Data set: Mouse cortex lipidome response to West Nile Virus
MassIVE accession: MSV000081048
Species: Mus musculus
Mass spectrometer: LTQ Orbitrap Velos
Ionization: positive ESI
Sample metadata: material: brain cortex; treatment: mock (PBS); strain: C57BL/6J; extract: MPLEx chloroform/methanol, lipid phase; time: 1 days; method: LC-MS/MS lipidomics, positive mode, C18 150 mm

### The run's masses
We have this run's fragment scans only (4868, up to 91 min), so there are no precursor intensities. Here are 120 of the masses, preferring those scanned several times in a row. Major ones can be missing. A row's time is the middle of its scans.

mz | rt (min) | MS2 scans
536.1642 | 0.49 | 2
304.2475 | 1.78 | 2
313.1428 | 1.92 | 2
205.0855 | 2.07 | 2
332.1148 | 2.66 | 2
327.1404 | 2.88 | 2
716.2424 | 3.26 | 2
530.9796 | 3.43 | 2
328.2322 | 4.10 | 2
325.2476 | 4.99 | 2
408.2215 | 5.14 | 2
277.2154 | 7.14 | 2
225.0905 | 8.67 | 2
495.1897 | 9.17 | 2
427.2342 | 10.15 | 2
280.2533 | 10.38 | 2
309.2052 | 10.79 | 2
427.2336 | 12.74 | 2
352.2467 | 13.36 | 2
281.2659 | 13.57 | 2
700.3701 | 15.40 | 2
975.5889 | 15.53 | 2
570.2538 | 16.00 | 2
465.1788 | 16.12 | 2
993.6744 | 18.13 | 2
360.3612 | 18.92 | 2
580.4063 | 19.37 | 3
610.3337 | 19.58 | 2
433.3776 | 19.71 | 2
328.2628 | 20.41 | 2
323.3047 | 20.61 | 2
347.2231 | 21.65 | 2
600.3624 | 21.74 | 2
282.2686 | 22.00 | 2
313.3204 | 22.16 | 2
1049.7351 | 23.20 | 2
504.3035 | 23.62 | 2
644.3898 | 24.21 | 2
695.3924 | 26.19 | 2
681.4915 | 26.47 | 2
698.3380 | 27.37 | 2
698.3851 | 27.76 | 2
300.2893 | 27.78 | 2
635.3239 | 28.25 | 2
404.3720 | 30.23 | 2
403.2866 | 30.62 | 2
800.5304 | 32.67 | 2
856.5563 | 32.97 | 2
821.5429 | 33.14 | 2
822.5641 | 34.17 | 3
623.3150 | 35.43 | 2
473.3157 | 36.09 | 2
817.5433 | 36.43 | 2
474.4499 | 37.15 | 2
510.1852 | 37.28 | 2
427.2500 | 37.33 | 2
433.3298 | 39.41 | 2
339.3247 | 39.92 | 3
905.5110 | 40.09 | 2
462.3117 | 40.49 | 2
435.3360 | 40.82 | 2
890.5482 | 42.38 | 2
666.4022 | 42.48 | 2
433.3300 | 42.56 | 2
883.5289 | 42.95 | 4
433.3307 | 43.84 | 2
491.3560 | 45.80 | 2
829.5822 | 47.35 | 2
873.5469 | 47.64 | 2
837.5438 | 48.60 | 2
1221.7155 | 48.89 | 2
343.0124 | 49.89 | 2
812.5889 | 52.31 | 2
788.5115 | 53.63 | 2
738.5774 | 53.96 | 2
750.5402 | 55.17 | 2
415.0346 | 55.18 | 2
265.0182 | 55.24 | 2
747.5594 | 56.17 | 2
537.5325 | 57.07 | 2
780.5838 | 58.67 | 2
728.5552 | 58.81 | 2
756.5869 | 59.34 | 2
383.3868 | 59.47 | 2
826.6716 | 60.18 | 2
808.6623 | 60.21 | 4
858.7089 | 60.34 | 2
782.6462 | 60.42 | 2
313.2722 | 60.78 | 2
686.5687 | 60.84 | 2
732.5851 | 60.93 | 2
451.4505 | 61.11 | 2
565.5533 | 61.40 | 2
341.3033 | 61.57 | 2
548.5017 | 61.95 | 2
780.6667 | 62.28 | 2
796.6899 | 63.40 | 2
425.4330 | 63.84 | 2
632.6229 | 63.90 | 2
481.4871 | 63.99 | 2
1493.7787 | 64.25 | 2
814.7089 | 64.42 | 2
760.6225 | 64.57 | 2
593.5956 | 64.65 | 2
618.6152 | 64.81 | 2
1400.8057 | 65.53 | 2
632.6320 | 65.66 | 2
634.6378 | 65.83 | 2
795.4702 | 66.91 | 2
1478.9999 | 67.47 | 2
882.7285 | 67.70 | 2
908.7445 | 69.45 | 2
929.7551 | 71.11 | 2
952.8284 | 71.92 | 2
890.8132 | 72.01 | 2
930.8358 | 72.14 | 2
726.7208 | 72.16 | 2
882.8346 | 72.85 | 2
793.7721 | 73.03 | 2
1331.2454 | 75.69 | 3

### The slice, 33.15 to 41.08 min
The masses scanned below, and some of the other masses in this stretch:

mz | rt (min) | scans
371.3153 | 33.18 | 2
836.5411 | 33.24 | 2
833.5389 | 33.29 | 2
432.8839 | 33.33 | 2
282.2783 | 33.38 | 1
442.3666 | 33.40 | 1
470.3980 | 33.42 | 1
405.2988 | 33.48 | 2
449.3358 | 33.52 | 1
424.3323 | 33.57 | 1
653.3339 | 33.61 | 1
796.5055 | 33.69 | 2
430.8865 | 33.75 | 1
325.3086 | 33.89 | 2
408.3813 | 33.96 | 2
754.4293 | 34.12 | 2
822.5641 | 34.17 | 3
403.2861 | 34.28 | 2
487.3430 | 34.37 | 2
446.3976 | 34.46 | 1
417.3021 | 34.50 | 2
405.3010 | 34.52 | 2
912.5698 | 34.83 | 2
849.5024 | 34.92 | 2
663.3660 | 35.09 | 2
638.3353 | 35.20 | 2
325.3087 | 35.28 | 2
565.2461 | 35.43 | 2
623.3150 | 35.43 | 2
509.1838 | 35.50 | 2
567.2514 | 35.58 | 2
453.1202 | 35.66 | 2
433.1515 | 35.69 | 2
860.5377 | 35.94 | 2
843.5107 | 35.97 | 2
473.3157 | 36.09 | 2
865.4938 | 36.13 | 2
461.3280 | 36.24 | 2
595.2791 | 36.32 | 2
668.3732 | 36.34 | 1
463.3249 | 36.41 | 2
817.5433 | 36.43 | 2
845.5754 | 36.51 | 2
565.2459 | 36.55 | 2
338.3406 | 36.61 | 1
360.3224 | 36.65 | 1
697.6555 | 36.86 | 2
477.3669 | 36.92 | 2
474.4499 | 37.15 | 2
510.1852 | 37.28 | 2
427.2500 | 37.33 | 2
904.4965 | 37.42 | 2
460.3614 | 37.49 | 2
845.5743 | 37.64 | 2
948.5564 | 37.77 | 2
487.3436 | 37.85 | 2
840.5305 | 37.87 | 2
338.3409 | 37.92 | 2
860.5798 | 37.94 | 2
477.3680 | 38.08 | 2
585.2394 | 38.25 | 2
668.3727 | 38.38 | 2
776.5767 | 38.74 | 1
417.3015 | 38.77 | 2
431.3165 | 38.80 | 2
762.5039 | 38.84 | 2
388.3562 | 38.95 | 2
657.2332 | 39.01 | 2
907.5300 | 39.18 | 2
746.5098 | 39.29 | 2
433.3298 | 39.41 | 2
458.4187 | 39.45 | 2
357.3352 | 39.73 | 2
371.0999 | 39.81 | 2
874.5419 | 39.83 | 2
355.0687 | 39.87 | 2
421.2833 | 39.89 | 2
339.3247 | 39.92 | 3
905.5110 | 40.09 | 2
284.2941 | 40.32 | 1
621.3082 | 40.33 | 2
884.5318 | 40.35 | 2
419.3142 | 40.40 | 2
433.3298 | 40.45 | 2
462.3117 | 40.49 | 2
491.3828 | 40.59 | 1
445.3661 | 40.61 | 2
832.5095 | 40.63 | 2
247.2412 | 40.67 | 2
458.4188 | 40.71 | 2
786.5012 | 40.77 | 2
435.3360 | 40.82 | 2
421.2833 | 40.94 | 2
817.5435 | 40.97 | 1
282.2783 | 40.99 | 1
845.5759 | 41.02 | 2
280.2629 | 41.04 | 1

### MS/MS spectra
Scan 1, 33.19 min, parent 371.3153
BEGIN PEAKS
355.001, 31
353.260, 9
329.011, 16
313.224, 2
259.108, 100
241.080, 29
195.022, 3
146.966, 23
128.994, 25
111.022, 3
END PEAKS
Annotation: Composition C22H43O4+; not identified further. A better scan would help confirm this. Much of the strong signal is not assigned to this ion.

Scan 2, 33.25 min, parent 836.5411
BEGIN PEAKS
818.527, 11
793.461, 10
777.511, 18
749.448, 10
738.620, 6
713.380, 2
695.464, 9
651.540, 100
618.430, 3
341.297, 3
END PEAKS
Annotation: Tentative composition C46H79NO10P+.

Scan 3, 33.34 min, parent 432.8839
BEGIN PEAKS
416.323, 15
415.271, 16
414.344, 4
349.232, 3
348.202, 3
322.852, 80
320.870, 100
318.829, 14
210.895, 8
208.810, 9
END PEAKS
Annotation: Likely inorganic or metal-containing ion. A better scan would help confirm this. Confidence 0.78.

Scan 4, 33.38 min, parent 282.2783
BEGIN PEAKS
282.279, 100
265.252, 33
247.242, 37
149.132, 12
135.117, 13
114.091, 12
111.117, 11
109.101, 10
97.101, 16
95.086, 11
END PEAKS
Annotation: Tentatively the lipid FA 18:1 amide (C18H35NO, [M+H]+). Confidence 0.50.
Assigned peaks: 95.086 = C7H11+; 97.101 = C7H13+; 109.101 = C8H13+; 111.117 = C8H15+; 114.091 = C6H12NO+; 135.117 = C10H15+; 149.132 = C11H17+; 247.242 = C18H31+ loss of H2O + NH3; 265.252 = C18H33O+ loss of NH3; 282.279 = precursor

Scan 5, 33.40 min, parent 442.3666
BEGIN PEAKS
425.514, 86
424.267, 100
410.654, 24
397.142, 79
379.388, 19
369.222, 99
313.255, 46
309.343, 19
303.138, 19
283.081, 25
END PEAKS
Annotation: Tentative composition C29H48NO2+. A better scan would help confirm this. Much of the strong signal is not assigned to this ion.

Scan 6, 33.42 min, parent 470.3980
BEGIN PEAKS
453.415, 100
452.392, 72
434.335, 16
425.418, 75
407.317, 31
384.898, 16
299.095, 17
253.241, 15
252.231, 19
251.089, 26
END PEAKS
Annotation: Tentative composition C31H52NO2+. A better scan would help confirm this.

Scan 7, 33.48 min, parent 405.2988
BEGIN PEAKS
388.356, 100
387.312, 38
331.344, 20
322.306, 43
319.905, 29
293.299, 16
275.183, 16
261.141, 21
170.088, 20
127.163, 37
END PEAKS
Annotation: Tentative composition C25H41O4+. A better scan would help confirm this. Much of the strong signal is not assigned to this ion.

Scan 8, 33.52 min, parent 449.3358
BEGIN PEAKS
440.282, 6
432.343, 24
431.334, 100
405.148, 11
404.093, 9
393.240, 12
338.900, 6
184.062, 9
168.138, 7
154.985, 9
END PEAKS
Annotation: Tentative composition C26H45N2O4+. Much of the strong signal is not assigned to this ion.

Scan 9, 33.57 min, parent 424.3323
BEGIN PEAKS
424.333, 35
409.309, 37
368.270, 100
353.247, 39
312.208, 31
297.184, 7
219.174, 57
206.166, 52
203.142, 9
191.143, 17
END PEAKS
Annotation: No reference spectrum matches. Ranked ion formulas (unconfirmed): C25H47NO2P+ 0.17; C27H42N3O+ 0.16. Neutral losses: C4H8 to 368.270.

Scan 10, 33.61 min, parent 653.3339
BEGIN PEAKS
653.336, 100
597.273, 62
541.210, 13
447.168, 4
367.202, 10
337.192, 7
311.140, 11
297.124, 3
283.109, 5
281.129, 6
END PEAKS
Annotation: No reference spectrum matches. Ranked ion formulas (unconfirmed): C34H55O8P2+ 0.53. The first would be C34H54O8P2 as [M+H]+. Assuming C34H55O8P2+: fragments: 597.273 C30H47O8P2+, 541.210 C26H39O8P2+, 447.168 C20H33O7P2+, 367.202 C20H32O4P+, 337.192 C19H30O3P+, 311.140 C16H24O4P+, 297.124 C15H22O4P+, 283.109 C14H20O4P+, 281.129 C15H22O3P+. Neutral losses: C4H8 to 597.273.

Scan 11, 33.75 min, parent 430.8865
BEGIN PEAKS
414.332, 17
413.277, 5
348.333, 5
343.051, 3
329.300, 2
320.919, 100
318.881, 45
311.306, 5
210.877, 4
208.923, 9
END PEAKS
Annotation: Likely inorganic or metal-containing ion. Confidence 0.80.

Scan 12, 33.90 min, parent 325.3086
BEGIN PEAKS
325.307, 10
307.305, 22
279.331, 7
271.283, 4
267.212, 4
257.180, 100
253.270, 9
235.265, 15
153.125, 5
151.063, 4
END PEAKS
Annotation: Tentative composition C21H41O2+. A better scan would help confirm this. Much of the strong signal is not assigned to this ion.

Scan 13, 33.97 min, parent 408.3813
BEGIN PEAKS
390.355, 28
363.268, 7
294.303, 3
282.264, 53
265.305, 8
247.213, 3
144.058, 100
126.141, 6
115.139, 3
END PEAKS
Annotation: Composition C26H50NO2+; not identified further. A better scan would help confirm this.

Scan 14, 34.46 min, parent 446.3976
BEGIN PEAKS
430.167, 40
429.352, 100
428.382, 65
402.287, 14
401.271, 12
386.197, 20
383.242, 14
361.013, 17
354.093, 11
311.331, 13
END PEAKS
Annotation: Tentative composition C29H52NO2+.

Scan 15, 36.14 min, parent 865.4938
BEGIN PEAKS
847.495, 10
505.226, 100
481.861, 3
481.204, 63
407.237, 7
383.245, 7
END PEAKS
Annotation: Tentative composition C48H75NaO10P+. A better scan would help confirm this.

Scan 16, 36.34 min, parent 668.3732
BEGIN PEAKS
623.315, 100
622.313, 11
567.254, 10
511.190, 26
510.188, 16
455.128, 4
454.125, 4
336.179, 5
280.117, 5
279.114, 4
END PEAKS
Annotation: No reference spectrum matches. Ranked ion formulas (unconfirmed): C31H59NO12P+ 0.50; C36H55NNaO9+ 0.15. Neutral losses: C2H7N to 623.315.

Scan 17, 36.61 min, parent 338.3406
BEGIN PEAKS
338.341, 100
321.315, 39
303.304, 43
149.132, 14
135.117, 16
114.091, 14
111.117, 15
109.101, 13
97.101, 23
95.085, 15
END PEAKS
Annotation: [M+H]+ of FA 22:1 amide, C22H43NO; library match, given at the level the spectrum supports. Belongs to fatty acid amide.
Assigned peaks: 97.101 = C7H13+; 109.101 = C8H13+; 111.117 = C8H15+; 114.091 = C6H12NO+; 135.117 = C10H15+; 149.132 = C11H17+; 303.304 = C22H39+ loss of H2O + NH3; 321.315 = C22H41O+ loss of NH3; 338.341 = precursor

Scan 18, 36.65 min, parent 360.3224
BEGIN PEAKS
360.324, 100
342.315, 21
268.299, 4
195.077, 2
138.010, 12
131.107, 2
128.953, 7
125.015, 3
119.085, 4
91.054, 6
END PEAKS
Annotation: Appears at about the same time as scan 17, and the two masses fit one molecule, C22H43NO, as [M+H]+ there and [M+Na]+ here. So this ion is probably C22H43NNaO+.

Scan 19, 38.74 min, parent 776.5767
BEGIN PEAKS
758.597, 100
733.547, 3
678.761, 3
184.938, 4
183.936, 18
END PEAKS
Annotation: Tentative composition C42H83NO9P+. Much of the strong signal is not assigned to this ion.

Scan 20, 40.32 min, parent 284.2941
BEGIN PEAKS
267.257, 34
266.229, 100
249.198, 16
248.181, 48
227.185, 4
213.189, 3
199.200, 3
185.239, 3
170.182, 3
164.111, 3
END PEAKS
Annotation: Tentative composition C18H38NO+. Much of the strong signal is not assigned to this ion.

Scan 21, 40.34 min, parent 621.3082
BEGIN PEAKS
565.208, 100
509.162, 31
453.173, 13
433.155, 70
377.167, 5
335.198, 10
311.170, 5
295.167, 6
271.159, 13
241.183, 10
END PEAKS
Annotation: Composition C33H51O7P2+; not identified further. A better scan would help confirm this.

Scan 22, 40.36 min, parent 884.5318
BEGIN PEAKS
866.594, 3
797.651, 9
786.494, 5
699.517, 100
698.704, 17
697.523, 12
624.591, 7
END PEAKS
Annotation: Tentative composition C46H78NO15+. A better scan would help confirm this. Confidence 0.77.
Assigned peaks: 697.523 = C40H73O9+; 699.517 = C43H71O7+

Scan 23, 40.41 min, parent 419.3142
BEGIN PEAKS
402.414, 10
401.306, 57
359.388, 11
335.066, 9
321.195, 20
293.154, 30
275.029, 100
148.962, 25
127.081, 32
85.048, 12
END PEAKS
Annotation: Tentative composition C26H43O4+.

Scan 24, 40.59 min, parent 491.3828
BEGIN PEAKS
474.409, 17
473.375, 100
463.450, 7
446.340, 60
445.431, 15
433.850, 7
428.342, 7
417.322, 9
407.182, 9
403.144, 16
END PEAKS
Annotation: Tentative composition C29H51N2O4+. Confidence 0.57.
Assigned peaks: 446.340 = C28H46O4+•; 473.375 = C29H49N2O3+ loss of H2O

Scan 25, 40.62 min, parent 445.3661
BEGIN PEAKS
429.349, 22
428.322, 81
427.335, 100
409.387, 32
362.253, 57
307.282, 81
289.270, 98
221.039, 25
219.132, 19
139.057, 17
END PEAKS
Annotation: Tentative composition C29H49O3+. A better scan would help confirm this. Much of the strong signal is not assigned to this ion.

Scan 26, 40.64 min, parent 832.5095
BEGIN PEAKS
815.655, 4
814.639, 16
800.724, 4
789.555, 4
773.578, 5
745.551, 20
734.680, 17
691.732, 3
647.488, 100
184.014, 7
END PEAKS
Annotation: Composition C46H75NO10P+; not identified further. A better scan would help confirm this. Confidence 0.92.
Assigned peaks: 647.488 = C39H67O7+

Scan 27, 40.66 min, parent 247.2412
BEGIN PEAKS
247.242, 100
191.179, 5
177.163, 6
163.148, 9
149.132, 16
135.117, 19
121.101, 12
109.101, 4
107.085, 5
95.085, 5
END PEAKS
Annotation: Composition C18H31+; not identified further. Confidence 1.00.
Assigned peaks: 95.085 = C7H11+; 107.085 = C8H11+; 109.101 = C8H13+; 121.101 = C9H13+; 135.117 = C10H15+; 149.132 = C11H17+ loss of C7H14; 163.148 = C12H19+ loss of C6H12; 177.163 = C13H21+ loss of C5H10; 191.179 = C14H23+ loss of C4H8; 247.242 = precursor

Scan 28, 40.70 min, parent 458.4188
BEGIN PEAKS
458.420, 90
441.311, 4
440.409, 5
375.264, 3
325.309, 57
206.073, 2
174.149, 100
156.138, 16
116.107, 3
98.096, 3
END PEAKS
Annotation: Ion C27H56NO4+, likely [M+H]+ of C27H55NO4; structure open. Confidence 0.94. Likely class: Fatty Acyls.
Candidates for C27H55NO4 [M+H]+, with the chance of each: CCCCCCCCCCCCCCCCCC(=O)OC(C)CN(CC(C)O)CC(C)O (in silico), p=10%; other, p=90%
Assigned peaks: 156.138 = C9H18NO+; 174.149 = C9H20NO2+; 325.309 = C21H41O2+; 440.409 = C27H54NO3+ loss of H2O; 458.420 = precursor

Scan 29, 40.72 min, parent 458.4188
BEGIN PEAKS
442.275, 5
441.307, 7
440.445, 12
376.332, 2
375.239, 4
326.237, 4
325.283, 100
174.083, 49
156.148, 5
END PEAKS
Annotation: Composition C27H56NO4+; not identified further. A better scan would help confirm this. Much of the strong signal is not assigned to this ion.

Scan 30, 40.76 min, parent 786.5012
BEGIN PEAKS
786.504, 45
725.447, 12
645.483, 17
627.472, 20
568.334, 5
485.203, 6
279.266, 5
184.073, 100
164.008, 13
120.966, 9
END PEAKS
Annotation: Formula only (level 4): ion C45H73NO8P+; adduct uncertain.
Assigned peaks: 184.073 = C5H15NO4P+; 627.472 = C36H68O6P+; 786.504 = precursor

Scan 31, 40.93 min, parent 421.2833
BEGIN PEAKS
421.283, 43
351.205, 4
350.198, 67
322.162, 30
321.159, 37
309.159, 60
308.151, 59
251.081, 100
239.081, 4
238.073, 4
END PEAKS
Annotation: Ion C27H37N2O2+, likely [M+H]+ of C27H36N2O2; structure open. Confidence 0.99. Likely class: Anthracenes.
Candidates for C27H36N2O2 [M+H]+, with the chance of each: 1-(2-ethylhexylamino)-4-(pentylamino)anthracene-9,10-dione, CCCCCNc1ccc(NCC(CC)CCCC)c2c1C(=O)c1ccccc1C2=O, p=10%; CCCCCCCCNc1ccc(NCCCCC)c2c1C(=O)c1ccccc1C2=O (in silico), p=9%; CCCCC(CC)CNc1ccc(NCCC(C)C)c2c1C(=O)c1ccccc1C2=O, p=9%; other, p=72%
Assigned peaks: 251.081 = C15H11N2O2+; 308.151 = C19H20N2O2+•; 309.159 = C19H21N2O2+; 321.159 = C20H21N2O2+; 350.198 = C22H26N2O2+•; 351.205 = C22H27N2O2+ loss of C5H10; 421.283 = precursor

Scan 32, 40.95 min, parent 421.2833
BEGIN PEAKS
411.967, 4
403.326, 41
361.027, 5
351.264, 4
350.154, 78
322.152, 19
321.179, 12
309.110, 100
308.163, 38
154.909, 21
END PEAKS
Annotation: Composition C27H37N2O2+; not identified further. A better scan would help confirm this.

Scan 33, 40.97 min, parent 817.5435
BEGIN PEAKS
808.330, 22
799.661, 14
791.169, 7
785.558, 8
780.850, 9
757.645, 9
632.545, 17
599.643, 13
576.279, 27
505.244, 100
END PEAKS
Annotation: Ion C48H73N4O7+, likely [M+NH4]+ of C48H69N3O7; structure open. Another ion of the same compound would help confirm this. Confidence 0.79.
Assigned peaks: 505.244 = C28H33N4O5+

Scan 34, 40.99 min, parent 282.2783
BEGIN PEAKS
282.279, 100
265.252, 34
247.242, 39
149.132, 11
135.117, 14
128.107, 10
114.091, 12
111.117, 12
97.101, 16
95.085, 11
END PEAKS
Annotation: Tentatively the lipid FA 18:1 amide (C18H35NO, [M+H]+). Confidence 0.53.
Assigned peaks: 95.085 = C7H11+; 97.101 = C7H13+; 111.117 = C8H15+; 114.091 = C6H12NO+; 128.107 = C7H14NO+; 135.117 = C10H15+; 149.132 = C11H17+; 247.242 = C18H31+ loss of H2O + NH3; 265.252 = C18H33O+ loss of NH3; 282.279 = precursor

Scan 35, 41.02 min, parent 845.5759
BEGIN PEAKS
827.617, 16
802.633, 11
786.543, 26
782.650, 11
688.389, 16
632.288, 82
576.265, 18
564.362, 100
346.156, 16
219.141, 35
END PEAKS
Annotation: Tentative composition C48H82N2O8P+. A better scan would help confirm this.

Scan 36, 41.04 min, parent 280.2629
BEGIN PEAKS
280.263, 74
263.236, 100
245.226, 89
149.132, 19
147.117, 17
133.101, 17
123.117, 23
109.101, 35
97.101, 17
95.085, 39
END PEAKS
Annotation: Ion C18H34NO+, likely [M+H]+ of C18H33NO; structure open. Confidence 0.87. Likely class: Fatty Acyls.
Assigned peaks: 95.085 = C7H11+; 97.101 = C7H13+; 109.101 = C8H13+; 123.117 = C9H15+; 133.101 = C10H13+; 147.117 = C11H15+; 149.132 = C11H17+; 245.226 = C18H29+ loss of H2O + NH3; 263.236 = C18H31O+ loss of NH3; 280.263 = precursor

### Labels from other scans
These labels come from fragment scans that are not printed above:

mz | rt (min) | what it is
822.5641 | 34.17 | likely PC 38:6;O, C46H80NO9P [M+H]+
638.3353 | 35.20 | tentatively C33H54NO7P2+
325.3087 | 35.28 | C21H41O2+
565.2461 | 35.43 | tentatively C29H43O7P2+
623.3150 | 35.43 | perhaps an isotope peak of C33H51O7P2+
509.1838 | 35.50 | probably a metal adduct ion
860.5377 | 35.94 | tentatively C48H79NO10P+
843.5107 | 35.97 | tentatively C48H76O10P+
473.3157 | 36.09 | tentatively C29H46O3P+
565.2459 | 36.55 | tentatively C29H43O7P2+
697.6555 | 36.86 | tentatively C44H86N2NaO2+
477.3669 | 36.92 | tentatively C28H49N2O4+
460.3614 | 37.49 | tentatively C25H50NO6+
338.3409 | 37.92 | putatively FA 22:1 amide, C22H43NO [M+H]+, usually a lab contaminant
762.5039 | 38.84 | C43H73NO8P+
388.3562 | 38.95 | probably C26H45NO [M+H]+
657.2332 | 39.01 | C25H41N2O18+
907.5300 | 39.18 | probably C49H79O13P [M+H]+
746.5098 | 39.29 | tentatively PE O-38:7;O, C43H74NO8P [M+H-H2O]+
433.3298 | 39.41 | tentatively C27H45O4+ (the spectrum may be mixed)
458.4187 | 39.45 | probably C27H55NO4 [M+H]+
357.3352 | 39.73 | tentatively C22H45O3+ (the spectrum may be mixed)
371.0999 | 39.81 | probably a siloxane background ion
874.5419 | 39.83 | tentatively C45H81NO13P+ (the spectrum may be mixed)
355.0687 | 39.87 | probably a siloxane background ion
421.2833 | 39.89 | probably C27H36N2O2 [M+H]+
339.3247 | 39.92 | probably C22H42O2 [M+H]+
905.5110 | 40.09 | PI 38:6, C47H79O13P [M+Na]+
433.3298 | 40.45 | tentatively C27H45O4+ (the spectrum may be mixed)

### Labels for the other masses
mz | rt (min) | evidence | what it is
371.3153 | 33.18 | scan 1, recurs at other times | probably C22H43O4+ (the spectrum may be mixed) (perhaps background, or a peak's tail)
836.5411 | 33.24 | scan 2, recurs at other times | tentatively C46H79NO10P+ (perhaps background, or a peak's tail)
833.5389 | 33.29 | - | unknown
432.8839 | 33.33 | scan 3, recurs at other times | probably an inorganic or metal-containing ion (perhaps background, or a peak's tail)
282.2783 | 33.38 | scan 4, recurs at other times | tentatively FA 18:1 amide, C18H35NO [M+H]+, usually a lab contaminant (perhaps background, or a peak's tail)
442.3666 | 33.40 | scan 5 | tentatively C29H48NO2+ (the spectrum may be mixed)
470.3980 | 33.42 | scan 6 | tentatively C31H52NO2+
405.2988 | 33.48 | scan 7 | tentatively C25H41O4+ (the spectrum may be mixed)
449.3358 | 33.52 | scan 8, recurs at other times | tentatively C26H45N2O4+ (the spectrum may be mixed) (perhaps background, or a peak's tail)
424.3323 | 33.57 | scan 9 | unknown
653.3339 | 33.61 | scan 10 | unknown
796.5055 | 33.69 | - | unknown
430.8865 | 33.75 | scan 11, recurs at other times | probably an inorganic or metal-containing ion (perhaps background, or a peak's tail)
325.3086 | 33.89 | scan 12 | tentatively C21H41O2+ (the spectrum may be mixed)
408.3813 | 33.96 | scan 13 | probably C26H50NO2+
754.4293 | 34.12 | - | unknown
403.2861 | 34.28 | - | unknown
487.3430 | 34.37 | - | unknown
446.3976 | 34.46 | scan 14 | tentatively C29H52NO2+
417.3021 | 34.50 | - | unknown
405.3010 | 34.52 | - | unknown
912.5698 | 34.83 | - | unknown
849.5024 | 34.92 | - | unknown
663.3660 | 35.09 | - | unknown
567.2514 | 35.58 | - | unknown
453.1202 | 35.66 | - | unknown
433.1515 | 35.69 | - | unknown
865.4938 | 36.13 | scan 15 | tentatively C48H75NaO10P+
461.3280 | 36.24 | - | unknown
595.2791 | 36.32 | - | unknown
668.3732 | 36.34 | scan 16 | unknown
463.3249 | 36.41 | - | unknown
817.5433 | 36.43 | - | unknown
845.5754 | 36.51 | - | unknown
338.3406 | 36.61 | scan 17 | putatively FA 22:1 amide, C22H43NO [M+H]+, usually a lab contaminant
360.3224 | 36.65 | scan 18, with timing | probably [M+Na]+ of the molecule that gives 338.3406 (putatively FA 22:1 amide), usually a lab contaminant
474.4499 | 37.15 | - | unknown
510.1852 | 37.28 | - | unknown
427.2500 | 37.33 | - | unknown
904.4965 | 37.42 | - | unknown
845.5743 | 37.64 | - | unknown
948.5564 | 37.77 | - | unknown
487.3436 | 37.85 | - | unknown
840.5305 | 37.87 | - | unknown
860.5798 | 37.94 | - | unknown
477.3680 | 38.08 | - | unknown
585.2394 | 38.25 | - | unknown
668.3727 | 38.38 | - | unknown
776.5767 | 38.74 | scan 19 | tentatively C42H83NO9P+ (the spectrum may be mixed)
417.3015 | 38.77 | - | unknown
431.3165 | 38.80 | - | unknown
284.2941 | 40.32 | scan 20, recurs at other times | tentatively C18H38NO+ (the spectrum may be mixed) (perhaps background, or a peak's tail)
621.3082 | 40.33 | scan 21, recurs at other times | probably C33H51O7P2+ (perhaps background, or a peak's tail)
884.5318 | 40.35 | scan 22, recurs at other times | tentatively C46H78NO15+ (perhaps background, or a peak's tail)
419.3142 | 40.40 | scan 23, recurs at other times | tentatively C26H43O4+ (perhaps background, or a peak's tail)
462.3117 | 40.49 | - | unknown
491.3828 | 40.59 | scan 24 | tentatively C29H51N2O4+
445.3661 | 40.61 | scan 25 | tentatively C29H49O3+ (the spectrum may be mixed)
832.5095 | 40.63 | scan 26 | probably C46H75NO10P+
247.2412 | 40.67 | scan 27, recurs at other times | C18H31+ (perhaps background, or a peak's tail)
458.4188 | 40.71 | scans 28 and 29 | probably C27H55NO4 [M+H]+
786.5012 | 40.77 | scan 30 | C45H73NO8P+
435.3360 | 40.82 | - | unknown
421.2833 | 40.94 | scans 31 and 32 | probably C27H36N2O2 [M+H]+
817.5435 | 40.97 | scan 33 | probably C48H69N3O7 [M+NH4]+
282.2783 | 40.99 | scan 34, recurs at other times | tentatively FA 18:1 amide, C18H35NO [M+H]+, usually a lab contaminant (perhaps background, or a peak's tail)
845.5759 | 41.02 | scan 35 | tentatively C48H82N2O8P+
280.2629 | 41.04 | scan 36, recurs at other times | probably C18H33NO [M+H]+ (perhaps background, or a peak's tail)

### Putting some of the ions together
- At 36.61 min, 2 masses probably come from one molecule, putatively FA 22:1 amide (C22H43NO), usually a lab contaminant: 338.3406 [M+H]+ and 360.3224 [M+Na]+.